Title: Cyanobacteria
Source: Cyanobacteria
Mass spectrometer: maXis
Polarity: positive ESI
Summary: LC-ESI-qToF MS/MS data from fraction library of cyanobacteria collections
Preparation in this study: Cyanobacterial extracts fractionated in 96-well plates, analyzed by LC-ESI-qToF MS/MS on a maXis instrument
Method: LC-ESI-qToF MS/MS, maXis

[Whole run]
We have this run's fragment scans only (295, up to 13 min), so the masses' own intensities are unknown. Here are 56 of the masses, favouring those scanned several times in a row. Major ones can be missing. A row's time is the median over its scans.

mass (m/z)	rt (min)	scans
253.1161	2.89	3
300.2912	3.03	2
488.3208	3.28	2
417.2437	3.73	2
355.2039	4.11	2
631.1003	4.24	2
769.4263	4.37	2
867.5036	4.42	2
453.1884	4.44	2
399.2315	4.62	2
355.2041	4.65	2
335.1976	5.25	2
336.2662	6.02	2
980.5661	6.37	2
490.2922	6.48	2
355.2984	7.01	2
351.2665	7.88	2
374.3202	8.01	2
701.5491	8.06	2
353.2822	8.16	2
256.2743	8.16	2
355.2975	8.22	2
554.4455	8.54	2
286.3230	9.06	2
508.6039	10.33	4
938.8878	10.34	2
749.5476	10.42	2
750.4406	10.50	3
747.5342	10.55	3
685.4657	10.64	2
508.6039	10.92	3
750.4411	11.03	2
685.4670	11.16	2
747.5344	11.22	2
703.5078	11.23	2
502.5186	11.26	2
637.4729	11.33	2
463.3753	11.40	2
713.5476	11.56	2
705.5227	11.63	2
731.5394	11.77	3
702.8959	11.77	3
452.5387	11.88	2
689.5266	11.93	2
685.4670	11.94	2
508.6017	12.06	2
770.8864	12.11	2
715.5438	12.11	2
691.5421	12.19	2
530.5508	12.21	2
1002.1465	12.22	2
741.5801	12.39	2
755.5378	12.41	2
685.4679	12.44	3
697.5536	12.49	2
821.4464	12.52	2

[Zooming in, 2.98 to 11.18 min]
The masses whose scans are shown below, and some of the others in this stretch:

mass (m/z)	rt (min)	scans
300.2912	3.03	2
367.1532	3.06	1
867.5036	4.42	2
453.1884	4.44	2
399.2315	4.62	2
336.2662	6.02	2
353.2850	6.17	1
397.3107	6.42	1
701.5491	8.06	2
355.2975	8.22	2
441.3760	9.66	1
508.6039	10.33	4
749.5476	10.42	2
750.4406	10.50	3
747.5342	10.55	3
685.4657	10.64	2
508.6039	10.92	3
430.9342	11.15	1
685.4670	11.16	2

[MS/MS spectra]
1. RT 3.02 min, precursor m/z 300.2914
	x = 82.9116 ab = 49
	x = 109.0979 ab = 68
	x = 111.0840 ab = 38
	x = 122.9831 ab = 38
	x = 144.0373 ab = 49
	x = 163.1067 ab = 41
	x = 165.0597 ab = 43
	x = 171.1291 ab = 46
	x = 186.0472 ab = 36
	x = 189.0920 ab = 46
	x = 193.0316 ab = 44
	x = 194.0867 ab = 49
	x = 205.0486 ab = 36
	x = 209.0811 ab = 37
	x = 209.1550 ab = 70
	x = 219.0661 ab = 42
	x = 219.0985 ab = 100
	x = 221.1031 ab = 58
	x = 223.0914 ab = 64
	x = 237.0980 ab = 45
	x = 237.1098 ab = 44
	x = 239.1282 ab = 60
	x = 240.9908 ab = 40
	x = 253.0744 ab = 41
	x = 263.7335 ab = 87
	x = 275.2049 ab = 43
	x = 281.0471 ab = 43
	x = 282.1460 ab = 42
Tentative composition C18H38NO2+. This scan alone may not settle the call.

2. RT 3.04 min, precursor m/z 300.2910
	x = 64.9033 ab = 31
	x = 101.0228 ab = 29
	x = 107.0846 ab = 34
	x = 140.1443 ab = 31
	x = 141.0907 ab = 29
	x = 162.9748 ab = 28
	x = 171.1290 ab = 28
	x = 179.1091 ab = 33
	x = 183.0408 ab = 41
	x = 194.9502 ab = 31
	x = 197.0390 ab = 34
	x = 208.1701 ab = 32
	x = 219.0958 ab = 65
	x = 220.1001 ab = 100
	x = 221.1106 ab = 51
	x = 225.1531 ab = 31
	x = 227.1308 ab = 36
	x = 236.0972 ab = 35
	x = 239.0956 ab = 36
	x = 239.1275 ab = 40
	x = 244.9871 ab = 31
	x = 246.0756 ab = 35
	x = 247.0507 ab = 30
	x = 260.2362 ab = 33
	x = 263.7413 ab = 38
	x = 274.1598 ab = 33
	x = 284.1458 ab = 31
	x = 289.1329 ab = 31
Tentative composition C18H38NO2+. This scan alone may not settle the call.

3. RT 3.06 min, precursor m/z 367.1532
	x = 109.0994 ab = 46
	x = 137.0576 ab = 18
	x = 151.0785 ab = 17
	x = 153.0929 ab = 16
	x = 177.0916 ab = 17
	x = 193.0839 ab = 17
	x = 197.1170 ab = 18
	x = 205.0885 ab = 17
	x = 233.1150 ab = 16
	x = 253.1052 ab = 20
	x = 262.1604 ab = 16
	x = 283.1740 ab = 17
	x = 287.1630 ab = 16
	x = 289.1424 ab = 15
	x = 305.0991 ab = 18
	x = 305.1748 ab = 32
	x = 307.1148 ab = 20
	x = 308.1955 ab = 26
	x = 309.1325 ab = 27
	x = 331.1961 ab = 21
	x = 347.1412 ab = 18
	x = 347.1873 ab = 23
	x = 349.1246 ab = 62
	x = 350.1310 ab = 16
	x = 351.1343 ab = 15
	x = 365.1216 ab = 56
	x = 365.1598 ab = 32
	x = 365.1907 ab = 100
Tentative composition C20H24NaO5+. This ion alone may not settle the call.

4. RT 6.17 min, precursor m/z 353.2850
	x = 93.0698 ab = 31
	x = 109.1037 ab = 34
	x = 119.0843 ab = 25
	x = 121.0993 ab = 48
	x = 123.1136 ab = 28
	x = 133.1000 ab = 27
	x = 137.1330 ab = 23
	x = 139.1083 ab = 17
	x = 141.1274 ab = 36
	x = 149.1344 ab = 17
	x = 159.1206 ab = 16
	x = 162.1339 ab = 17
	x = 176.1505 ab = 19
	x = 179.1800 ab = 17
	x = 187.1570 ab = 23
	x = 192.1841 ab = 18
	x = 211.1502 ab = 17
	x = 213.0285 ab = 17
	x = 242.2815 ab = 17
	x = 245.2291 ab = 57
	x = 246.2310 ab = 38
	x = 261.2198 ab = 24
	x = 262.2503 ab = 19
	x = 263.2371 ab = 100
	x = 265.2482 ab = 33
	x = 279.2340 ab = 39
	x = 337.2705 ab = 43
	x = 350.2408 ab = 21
Tentative composition C25H37O+. This ion alone may not settle the call.

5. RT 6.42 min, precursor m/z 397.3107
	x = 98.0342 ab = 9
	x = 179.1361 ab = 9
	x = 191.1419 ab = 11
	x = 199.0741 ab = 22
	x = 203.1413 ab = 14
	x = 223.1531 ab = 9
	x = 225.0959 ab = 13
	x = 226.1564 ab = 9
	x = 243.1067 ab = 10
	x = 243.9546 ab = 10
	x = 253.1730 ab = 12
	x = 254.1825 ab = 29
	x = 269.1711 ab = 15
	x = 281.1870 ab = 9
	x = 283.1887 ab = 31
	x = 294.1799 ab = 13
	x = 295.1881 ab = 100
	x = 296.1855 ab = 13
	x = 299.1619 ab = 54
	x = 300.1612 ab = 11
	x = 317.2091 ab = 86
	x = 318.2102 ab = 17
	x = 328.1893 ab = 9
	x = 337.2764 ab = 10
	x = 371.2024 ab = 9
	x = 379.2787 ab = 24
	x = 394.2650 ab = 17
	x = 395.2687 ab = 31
Tentative composition C27H41O2+. This scan alone may not settle the call. Some main peaks are unassigned, so the spectrum may be mixed.

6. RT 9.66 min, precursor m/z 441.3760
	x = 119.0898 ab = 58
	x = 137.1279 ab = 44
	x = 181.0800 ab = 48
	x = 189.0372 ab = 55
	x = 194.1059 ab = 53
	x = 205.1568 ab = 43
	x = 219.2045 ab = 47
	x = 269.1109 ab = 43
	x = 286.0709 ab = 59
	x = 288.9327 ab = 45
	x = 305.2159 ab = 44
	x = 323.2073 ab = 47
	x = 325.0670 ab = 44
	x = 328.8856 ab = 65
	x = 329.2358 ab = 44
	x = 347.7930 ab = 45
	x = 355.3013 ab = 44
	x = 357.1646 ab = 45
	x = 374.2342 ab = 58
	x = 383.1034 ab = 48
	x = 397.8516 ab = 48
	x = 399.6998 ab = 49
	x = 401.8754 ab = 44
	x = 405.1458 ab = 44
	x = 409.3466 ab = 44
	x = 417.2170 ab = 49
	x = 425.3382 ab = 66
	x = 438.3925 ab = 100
Tentative composition C30H49O2+. This scan alone may not settle the call.

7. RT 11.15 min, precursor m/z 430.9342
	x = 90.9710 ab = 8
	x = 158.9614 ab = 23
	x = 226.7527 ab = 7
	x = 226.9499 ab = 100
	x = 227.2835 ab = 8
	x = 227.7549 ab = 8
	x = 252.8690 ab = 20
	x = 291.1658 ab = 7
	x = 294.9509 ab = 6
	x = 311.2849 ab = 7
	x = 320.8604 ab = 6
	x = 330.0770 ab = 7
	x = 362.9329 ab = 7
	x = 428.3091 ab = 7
Reads as inorganic or metal-containing ion. This scan alone may not settle the call. Confidence 0.70.

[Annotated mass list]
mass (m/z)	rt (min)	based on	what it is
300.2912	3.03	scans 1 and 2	tentatively C18H38NO2+
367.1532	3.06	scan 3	tentatively C20H24NaO5+
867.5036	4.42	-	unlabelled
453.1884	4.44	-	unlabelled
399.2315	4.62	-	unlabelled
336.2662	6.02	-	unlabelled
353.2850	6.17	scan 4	tentatively C25H37O+
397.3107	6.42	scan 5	tentatively C27H41O2+ (the spectrum may be mixed)
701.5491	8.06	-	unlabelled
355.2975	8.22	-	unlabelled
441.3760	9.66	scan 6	tentatively C30H49O2+
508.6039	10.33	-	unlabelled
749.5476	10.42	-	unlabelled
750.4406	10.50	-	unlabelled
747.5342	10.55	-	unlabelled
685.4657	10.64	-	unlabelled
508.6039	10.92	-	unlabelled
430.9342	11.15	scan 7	probably an inorganic or metal-containing ion
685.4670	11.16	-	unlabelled